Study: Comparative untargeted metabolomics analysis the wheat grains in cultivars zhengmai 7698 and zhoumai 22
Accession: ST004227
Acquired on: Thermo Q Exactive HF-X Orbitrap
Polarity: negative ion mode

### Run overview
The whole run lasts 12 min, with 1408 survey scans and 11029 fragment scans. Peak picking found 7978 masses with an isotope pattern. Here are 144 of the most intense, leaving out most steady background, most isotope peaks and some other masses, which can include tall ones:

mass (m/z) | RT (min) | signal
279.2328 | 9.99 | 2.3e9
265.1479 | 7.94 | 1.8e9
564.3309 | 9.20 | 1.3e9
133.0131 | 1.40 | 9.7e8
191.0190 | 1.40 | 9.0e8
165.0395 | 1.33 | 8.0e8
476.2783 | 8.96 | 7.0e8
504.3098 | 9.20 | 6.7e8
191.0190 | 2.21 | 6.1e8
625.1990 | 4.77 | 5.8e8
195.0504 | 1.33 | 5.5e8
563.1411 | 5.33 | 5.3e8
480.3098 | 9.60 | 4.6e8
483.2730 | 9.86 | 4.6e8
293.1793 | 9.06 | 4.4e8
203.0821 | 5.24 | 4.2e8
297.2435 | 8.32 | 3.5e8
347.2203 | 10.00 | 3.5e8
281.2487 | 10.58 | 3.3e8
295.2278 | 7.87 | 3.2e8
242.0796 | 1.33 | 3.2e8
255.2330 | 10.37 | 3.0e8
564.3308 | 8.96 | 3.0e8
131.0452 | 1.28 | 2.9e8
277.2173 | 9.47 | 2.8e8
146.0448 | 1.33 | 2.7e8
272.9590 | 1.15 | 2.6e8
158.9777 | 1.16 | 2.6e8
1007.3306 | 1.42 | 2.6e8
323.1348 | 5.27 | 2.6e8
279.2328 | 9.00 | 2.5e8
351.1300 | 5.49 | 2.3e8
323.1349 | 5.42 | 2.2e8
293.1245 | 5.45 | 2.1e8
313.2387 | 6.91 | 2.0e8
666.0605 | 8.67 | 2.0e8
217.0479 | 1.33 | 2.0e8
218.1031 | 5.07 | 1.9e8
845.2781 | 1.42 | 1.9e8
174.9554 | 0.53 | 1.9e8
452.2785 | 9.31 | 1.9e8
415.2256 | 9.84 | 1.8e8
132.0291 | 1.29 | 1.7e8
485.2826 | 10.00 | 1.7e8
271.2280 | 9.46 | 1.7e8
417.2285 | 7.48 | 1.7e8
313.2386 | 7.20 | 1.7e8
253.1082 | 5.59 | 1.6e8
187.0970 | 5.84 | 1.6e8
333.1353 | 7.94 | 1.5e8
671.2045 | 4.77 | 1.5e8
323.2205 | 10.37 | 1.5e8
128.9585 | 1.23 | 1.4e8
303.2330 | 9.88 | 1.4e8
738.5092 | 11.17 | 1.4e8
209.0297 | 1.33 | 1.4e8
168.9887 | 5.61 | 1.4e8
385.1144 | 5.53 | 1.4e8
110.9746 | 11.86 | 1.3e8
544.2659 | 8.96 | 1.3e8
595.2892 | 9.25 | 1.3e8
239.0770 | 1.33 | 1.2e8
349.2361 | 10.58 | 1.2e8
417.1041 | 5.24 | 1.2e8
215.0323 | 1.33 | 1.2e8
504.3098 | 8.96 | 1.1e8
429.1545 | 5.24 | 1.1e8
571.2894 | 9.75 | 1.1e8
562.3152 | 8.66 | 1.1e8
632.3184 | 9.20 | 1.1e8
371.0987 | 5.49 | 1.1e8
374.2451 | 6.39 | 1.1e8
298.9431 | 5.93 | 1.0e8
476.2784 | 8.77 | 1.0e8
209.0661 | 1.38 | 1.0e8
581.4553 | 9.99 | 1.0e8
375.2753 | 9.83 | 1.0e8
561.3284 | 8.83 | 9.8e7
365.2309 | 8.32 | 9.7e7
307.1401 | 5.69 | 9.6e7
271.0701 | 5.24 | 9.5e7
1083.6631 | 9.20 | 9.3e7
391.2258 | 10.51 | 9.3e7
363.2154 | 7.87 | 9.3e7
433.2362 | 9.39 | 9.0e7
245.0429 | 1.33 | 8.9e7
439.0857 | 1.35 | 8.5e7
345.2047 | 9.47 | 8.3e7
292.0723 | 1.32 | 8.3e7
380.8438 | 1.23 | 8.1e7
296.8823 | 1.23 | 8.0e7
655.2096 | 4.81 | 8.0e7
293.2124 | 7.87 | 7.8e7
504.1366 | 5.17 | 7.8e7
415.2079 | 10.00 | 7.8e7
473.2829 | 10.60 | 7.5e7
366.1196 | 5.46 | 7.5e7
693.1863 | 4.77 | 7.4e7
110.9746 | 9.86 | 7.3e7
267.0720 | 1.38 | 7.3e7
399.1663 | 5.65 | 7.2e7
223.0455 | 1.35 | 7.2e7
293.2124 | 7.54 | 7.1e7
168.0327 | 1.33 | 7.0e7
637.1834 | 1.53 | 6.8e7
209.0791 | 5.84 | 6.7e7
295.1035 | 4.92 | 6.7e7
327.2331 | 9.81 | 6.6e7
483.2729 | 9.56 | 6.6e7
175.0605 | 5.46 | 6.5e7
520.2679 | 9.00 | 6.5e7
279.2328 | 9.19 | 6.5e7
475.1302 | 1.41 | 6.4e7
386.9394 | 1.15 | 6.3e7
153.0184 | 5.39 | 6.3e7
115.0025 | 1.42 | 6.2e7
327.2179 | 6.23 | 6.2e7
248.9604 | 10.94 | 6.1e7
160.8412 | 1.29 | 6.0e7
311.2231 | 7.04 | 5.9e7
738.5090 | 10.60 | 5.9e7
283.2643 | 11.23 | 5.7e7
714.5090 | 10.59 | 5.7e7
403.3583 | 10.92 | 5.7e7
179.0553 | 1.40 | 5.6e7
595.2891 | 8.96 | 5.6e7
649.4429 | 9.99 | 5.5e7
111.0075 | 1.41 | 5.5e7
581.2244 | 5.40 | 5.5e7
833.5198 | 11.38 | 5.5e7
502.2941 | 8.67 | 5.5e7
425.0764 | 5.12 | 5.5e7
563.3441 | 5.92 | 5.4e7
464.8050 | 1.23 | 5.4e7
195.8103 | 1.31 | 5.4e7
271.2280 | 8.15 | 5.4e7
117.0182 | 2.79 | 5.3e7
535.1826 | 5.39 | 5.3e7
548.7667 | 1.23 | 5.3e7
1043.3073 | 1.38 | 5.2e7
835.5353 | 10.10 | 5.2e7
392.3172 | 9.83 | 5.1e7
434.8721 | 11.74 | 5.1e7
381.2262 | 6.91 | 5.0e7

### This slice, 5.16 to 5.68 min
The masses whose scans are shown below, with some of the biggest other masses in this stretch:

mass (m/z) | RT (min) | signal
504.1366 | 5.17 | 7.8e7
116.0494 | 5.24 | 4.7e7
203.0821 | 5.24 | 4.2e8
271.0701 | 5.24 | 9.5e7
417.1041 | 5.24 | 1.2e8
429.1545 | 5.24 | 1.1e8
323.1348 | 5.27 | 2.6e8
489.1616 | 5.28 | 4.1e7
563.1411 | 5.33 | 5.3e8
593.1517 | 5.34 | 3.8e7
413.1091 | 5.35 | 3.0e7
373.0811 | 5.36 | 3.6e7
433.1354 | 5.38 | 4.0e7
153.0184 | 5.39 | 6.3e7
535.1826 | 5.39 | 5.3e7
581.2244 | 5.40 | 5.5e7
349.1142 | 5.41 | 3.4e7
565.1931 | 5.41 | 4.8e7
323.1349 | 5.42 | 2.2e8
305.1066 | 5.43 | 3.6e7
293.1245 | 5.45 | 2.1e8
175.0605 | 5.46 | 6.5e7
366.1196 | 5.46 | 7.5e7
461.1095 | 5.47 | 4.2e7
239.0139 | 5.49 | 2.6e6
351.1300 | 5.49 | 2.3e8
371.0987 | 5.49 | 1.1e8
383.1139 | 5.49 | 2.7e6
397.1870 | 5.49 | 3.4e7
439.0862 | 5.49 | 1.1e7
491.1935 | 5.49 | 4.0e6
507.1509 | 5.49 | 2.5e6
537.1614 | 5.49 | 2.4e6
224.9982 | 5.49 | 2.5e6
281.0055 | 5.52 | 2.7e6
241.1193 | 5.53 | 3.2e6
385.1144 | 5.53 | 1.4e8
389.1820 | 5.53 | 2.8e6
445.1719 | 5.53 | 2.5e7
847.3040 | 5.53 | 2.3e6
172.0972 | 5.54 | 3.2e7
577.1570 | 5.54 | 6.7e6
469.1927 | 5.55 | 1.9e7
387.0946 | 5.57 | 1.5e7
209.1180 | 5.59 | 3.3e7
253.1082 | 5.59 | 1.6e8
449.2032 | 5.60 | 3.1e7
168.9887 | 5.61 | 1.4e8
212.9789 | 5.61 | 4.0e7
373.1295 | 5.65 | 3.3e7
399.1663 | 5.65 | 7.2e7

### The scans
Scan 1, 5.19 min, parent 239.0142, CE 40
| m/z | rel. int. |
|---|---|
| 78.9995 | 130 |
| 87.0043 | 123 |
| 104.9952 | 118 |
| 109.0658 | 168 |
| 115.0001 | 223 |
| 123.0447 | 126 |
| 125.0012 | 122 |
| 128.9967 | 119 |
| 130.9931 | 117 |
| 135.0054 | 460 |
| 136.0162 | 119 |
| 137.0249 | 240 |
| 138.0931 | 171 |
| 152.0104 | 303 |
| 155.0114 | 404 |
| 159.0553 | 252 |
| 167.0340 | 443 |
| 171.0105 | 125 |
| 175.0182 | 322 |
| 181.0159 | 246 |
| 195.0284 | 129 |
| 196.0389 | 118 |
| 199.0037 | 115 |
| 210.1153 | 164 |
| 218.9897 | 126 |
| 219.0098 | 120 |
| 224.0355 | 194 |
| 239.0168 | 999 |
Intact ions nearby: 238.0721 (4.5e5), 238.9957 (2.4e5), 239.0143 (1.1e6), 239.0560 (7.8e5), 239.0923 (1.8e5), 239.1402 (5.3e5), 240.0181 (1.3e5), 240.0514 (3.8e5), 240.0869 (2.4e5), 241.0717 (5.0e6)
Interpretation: Mass differences fit SO3 to 159.0553. The spectrum may be mixed.

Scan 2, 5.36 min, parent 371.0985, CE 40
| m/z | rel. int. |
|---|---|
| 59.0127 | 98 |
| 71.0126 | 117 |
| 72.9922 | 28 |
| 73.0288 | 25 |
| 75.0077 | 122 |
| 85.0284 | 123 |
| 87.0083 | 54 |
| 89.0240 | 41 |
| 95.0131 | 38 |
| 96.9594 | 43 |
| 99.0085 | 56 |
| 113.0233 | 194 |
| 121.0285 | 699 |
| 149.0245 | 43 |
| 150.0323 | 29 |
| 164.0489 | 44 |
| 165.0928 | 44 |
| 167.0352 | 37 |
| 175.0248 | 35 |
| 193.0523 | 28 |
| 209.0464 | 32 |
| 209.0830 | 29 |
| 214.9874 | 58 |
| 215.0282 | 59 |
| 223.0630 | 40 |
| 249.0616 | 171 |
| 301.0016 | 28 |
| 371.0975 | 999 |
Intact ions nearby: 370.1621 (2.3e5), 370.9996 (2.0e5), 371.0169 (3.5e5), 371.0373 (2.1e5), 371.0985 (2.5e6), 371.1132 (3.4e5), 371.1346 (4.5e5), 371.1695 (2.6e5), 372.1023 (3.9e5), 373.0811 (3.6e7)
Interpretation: Ion formula C16H19O10-; adduct and structure open. Class: Organooxygen compounds.
Assigned peaks:
59.0127 C2H3O2-
71.0126 C3H3O2-
75.0077 C2H3O3-
85.0284 C4H5O2-
87.0083 C3H3O3-
89.0240 C3H5O3-
95.0131 C5H3O2-
99.0085 C4H3O3-
113.0233 C5H5O3-
121.0285 C7H5O2-
371.0975 C16H19O10- (precursor)

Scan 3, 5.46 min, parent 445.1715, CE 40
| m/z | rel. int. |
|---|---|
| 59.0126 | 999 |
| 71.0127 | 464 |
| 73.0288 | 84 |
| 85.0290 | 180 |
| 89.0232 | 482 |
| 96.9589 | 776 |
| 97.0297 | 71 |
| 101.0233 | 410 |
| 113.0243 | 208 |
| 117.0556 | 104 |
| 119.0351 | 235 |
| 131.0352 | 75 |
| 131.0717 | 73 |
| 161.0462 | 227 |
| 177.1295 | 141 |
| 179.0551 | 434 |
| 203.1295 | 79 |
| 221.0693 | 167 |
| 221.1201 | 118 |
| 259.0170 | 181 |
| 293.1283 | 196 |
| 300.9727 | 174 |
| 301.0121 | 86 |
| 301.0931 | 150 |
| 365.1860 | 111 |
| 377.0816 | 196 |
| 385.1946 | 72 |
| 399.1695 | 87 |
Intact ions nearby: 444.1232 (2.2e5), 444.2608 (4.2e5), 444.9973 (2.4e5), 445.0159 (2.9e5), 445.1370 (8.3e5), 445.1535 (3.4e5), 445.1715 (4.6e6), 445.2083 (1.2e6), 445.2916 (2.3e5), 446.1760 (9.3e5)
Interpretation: Ion formula C20H29O11-; adduct and structure open.
Assigned peaks:
59.0126 C2H3O2-
71.0127 C3H3O2-
73.0288 C3H5O2-
85.0290 C4H5O2-
89.0232 C3H5O3-
97.0297 C5H5O2-
101.0233 C4H5O3-
113.0243 C5H5O3-
117.0556 C5H9O3-
119.0351 C4H7O4-
179.0551 C6H11O6-

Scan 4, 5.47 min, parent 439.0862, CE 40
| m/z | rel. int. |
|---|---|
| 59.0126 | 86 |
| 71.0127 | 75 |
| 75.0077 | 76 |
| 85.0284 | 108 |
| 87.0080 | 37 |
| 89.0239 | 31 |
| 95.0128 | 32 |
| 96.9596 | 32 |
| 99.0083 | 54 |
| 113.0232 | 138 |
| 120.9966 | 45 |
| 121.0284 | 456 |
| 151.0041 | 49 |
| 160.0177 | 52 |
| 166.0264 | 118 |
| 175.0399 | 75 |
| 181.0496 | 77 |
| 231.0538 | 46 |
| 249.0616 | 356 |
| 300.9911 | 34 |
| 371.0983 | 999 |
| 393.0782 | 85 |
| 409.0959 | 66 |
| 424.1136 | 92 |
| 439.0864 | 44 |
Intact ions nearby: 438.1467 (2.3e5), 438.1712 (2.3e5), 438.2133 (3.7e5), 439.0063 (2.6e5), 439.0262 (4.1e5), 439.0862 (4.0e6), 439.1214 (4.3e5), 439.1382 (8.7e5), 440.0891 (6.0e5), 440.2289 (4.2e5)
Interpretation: Ion formula C17H20NaO12-; adduct and structure open. This ion alone may not settle the call.

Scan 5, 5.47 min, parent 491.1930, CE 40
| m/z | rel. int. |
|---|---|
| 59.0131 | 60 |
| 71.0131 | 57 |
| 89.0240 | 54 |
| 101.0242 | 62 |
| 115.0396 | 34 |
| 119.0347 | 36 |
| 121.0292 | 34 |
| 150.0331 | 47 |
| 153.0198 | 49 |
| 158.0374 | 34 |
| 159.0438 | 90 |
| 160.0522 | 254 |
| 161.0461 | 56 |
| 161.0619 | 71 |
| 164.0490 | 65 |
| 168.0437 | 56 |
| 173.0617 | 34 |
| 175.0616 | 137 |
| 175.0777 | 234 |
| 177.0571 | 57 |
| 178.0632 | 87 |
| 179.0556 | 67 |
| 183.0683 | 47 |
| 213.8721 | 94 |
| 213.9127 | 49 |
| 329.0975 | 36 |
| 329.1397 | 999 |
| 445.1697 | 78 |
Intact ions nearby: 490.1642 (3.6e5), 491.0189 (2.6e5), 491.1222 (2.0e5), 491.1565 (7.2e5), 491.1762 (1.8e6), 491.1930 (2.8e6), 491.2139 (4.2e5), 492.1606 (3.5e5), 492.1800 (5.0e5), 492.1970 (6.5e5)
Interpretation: Ion formula probably C25H31O10-. The spectrum may be mixed.

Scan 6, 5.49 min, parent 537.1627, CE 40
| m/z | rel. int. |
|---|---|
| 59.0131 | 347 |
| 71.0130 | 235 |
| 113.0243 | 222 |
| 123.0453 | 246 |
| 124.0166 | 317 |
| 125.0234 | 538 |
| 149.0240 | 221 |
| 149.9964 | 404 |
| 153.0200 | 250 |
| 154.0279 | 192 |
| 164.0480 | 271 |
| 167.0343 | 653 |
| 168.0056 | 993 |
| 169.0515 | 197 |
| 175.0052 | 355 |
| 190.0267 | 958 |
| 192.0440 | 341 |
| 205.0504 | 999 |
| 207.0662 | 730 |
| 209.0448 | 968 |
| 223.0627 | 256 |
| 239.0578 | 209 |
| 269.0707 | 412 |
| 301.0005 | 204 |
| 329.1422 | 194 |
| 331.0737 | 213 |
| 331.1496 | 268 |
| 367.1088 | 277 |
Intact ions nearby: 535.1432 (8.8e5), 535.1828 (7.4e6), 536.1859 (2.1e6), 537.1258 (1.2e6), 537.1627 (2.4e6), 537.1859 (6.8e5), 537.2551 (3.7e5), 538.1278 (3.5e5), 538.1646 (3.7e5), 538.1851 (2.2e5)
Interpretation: No confident match or formula.

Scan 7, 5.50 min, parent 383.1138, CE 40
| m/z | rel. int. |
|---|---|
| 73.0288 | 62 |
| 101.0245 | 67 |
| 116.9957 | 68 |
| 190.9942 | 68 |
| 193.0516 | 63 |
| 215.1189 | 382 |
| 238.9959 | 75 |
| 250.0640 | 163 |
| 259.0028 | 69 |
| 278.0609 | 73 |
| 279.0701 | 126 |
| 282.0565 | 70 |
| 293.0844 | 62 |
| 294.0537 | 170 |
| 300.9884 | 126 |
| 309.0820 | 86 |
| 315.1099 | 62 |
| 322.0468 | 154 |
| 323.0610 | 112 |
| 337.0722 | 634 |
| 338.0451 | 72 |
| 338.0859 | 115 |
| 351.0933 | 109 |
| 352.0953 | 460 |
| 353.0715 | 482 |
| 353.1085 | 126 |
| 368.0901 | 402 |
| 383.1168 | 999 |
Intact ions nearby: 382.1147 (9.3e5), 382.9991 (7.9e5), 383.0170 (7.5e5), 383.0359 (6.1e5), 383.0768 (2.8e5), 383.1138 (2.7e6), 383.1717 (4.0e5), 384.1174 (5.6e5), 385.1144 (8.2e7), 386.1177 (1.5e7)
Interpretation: Unknown. The spectrum may be mixed.

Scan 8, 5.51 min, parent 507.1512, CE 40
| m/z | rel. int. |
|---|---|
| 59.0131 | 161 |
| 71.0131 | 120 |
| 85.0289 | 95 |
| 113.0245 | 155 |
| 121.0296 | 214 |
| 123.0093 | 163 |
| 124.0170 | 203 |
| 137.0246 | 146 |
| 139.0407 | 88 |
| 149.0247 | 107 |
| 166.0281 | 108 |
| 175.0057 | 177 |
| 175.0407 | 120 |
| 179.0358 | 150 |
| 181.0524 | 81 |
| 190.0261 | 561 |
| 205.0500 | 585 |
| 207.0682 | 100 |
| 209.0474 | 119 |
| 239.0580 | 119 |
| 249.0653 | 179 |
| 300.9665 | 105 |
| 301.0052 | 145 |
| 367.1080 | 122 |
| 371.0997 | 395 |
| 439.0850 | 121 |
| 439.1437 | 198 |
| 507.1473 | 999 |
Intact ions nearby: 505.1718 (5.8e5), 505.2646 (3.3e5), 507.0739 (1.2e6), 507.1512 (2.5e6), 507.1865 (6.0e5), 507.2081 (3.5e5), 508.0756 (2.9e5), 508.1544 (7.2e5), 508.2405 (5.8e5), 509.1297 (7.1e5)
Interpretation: Ion formula probably C24H27O12-. This ion alone may not settle the call.

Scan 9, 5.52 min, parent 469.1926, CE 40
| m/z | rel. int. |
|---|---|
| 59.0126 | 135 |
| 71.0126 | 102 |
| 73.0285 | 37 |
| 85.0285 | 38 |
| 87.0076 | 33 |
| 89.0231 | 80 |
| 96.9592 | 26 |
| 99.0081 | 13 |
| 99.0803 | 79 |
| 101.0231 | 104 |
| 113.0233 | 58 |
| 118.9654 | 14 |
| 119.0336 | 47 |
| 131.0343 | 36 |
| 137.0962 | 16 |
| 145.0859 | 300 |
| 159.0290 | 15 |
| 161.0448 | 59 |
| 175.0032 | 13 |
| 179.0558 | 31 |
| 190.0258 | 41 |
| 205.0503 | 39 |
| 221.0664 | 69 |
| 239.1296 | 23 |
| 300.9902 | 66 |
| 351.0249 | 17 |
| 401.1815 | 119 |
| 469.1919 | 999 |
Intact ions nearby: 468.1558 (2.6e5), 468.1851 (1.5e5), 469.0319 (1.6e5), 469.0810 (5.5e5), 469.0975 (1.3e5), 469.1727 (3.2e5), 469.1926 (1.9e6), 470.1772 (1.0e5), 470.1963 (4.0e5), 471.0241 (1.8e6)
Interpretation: Ion formula C19H33O13-; adduct and structure open.
Assigned peaks:
59.0126 C2H3O2-
71.0126 C3H3O2-
73.0285 C3H5O2-
85.0285 C4H5O2-
87.0076 C3H3O3-
89.0231 C3H5O3-
99.0081 C4H3O3-
99.0803 C6H11O-
101.0231 C4H5O3-
113.0233 C5H5O3-
119.0336 C4H7O4-
131.0343 C5H7O4-
137.0962 C9H13O-
145.0859 C7H13O3-
159.0290 C6H7O5-
161.0448 C6H9O5-
179.0558 C6H11O6-
190.0258 C10H6O4-•
469.1919 C19H33O13- (precursor)

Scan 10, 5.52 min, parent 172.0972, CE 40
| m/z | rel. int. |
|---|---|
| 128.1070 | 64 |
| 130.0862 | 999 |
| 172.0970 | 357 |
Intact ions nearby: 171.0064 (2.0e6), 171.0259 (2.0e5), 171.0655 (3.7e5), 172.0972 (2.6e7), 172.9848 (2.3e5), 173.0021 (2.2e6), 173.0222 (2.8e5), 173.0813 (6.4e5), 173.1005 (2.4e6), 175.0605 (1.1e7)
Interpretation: Tentatively N-acetyl-l-leucine, CC(=O)NC(CC(C)C)C(=O)O or a related isomer (C8H15NO3, [M-H]-).
Assigned peaks:
128.1070 C7H14NO- loss of CO2
130.0862 C6H12NO2- loss of C2H2O
172.0970 C8H14NO3- (precursor)

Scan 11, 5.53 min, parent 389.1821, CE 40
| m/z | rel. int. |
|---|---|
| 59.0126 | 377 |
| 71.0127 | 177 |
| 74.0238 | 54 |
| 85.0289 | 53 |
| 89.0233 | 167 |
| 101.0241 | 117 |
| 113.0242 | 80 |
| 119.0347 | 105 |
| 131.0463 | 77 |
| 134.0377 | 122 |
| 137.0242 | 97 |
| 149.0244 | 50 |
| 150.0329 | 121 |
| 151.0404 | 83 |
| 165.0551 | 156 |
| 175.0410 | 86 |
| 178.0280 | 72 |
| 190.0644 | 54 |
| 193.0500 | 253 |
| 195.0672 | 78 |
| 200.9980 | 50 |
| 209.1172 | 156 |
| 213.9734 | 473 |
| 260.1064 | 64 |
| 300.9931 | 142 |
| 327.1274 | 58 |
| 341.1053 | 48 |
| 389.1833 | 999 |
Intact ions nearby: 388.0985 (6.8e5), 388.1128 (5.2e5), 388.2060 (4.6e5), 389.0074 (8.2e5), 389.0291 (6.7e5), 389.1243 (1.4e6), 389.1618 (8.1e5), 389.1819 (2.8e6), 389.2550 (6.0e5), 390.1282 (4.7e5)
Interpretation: Mass differences fit C6H12O6 to 209.1172. The spectrum may be mixed.

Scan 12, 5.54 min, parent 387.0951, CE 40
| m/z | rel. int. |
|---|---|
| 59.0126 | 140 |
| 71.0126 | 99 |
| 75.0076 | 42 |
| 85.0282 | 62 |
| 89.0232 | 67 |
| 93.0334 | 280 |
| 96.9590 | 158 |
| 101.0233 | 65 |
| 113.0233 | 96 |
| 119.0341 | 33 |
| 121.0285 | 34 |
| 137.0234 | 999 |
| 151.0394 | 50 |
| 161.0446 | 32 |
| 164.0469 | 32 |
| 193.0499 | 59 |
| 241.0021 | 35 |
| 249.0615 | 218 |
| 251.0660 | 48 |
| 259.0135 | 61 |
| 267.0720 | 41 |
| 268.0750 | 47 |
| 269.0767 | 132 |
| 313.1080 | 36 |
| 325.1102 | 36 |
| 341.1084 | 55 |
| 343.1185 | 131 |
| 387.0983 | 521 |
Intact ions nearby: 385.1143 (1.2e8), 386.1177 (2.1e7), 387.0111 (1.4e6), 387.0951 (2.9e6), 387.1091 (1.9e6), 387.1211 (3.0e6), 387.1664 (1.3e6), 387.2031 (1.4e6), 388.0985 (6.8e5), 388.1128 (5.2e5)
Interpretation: Tentative formulas, best first: C17H15N4O7- 0.29. The spectrum may be mixed.

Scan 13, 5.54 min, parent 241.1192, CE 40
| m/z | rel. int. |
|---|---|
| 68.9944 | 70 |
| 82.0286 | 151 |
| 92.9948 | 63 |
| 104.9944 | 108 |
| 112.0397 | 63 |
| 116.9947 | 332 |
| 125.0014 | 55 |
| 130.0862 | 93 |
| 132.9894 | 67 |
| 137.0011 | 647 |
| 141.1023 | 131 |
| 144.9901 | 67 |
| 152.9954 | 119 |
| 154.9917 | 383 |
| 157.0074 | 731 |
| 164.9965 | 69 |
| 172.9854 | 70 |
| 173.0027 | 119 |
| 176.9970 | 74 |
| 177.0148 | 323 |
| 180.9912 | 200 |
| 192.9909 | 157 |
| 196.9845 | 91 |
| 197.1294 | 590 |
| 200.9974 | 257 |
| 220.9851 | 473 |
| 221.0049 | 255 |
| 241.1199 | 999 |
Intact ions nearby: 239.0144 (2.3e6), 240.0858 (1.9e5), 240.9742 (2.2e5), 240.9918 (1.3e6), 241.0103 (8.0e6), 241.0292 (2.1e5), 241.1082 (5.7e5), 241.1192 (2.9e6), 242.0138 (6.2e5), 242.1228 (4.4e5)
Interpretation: No confident match or formula. The spectrum may be mixed.

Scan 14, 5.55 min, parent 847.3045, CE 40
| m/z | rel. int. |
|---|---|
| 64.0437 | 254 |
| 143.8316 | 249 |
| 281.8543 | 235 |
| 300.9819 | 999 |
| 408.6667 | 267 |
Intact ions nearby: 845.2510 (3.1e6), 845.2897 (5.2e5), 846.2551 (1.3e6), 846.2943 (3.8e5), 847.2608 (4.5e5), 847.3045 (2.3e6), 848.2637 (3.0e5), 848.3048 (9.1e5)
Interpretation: Ion formula probably C41H51O19-. This ion alone may not settle the call. Some main peaks are unassigned, so the spectrum may be mixed.

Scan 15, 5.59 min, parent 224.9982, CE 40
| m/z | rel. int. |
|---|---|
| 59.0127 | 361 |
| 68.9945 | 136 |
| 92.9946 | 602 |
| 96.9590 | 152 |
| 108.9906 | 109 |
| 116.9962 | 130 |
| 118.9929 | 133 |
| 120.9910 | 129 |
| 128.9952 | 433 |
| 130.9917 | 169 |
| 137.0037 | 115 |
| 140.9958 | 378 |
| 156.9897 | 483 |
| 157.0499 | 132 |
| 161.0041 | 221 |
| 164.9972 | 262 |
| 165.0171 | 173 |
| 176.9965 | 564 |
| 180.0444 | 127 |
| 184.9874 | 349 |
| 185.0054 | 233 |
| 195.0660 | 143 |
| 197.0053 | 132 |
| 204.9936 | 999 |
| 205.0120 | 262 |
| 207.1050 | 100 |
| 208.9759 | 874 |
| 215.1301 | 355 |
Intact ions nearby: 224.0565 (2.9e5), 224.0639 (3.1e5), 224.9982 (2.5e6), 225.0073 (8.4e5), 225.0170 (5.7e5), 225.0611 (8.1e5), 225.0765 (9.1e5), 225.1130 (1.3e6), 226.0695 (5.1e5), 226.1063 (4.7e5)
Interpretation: Not annotated. The spectrum may be mixed.

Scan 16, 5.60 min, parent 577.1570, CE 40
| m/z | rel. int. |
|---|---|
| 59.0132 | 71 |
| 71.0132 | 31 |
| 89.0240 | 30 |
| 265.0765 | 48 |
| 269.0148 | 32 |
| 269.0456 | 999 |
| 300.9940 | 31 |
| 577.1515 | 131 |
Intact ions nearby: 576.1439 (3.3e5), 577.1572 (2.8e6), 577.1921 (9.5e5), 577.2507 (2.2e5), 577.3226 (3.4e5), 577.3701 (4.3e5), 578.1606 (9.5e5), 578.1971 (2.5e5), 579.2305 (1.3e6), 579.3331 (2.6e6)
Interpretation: Ion formula C27H29O14-; adduct and structure open. This scan alone may not settle the call.

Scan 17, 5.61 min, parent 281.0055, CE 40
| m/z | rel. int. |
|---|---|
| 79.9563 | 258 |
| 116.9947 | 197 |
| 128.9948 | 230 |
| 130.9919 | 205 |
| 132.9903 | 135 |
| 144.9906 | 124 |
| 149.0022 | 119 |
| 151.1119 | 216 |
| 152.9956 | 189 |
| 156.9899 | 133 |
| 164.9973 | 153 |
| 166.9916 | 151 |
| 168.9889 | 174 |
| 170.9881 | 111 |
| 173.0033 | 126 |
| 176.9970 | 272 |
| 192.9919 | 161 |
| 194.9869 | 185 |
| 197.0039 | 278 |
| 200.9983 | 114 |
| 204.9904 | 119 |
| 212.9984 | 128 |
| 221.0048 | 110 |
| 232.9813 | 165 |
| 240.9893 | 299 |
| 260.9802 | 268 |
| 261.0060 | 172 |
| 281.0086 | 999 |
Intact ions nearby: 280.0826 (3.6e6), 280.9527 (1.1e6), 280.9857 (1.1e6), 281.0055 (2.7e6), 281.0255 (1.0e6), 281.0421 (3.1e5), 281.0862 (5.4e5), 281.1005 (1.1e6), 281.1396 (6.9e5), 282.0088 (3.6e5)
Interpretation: No confident match or formula. The spectrum may be mixed.

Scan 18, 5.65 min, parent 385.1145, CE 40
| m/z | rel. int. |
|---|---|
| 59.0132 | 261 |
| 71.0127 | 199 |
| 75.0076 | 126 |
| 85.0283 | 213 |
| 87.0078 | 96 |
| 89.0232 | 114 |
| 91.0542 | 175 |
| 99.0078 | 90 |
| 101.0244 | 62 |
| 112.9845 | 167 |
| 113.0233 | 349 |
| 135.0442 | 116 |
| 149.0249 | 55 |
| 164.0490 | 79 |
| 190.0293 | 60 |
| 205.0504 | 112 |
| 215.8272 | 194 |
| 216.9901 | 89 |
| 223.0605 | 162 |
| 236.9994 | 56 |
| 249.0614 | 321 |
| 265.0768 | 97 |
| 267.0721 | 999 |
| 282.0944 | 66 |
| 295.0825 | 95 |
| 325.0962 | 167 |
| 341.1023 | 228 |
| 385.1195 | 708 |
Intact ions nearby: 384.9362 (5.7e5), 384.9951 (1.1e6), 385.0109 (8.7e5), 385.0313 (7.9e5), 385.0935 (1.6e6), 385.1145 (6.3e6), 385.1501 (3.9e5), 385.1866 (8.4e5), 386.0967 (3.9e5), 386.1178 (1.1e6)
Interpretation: Unknown. The spectrum may be mixed.

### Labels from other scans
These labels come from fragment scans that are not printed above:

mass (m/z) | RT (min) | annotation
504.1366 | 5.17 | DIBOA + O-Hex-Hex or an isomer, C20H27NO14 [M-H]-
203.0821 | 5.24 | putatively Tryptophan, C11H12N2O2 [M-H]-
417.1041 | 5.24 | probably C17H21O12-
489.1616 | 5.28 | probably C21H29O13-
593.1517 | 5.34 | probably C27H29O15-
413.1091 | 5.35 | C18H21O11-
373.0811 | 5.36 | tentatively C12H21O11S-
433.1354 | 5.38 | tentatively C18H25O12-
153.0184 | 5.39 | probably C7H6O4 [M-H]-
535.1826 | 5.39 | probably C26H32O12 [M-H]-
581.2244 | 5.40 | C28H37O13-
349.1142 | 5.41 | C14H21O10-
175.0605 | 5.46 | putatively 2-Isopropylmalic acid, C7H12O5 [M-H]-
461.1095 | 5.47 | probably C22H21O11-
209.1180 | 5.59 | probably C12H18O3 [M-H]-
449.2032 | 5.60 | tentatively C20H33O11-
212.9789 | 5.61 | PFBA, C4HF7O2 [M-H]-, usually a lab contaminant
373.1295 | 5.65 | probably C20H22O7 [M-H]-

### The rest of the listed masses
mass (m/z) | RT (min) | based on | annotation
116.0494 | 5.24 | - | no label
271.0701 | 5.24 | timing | probably [M-H+HCOONa]- of the molecule that gives 203.0821 (putatively Tryptophan)
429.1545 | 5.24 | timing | probably [2M+Na-2H]- of the molecule that gives 203.0821 (putatively Tryptophan)
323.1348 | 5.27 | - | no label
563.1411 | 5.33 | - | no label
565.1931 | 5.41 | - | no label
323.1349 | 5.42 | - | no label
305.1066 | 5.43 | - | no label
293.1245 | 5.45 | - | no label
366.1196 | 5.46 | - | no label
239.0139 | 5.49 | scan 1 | no label
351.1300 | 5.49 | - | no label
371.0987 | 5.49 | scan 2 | C16H19O10-
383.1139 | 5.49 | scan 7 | no label
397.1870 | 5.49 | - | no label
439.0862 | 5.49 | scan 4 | probably C17H20NaO12-
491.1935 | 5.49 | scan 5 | tentatively C25H31O10- (the spectrum may be mixed)
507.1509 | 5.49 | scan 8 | tentatively C24H27O12-
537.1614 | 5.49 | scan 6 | no label
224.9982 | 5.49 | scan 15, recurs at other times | no label (perhaps background, or a peak's tail)
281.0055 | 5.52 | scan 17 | no label
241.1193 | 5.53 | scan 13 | no label
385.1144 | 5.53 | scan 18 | no label
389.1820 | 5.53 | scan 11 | no label
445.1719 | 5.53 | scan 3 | C20H29O11-
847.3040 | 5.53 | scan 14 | tentatively C41H51O19- (the spectrum may be mixed)
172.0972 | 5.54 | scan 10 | tentatively N-acetyl-l-leucine or an isomer, C8H15NO3 [M-H]-
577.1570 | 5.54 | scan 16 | probably C27H29O14-
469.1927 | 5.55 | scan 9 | C19H33O13-
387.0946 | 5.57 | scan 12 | no label
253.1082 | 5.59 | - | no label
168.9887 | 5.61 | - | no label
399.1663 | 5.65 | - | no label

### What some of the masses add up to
- At 5.24 min, 3 masses probably come from one molecule, putatively Tryptophan (C11H12N2O2): 203.0821 [M-H]-, 271.0701 [M-H+HCOONa]- and 429.1545 [2M+Na-2H]-.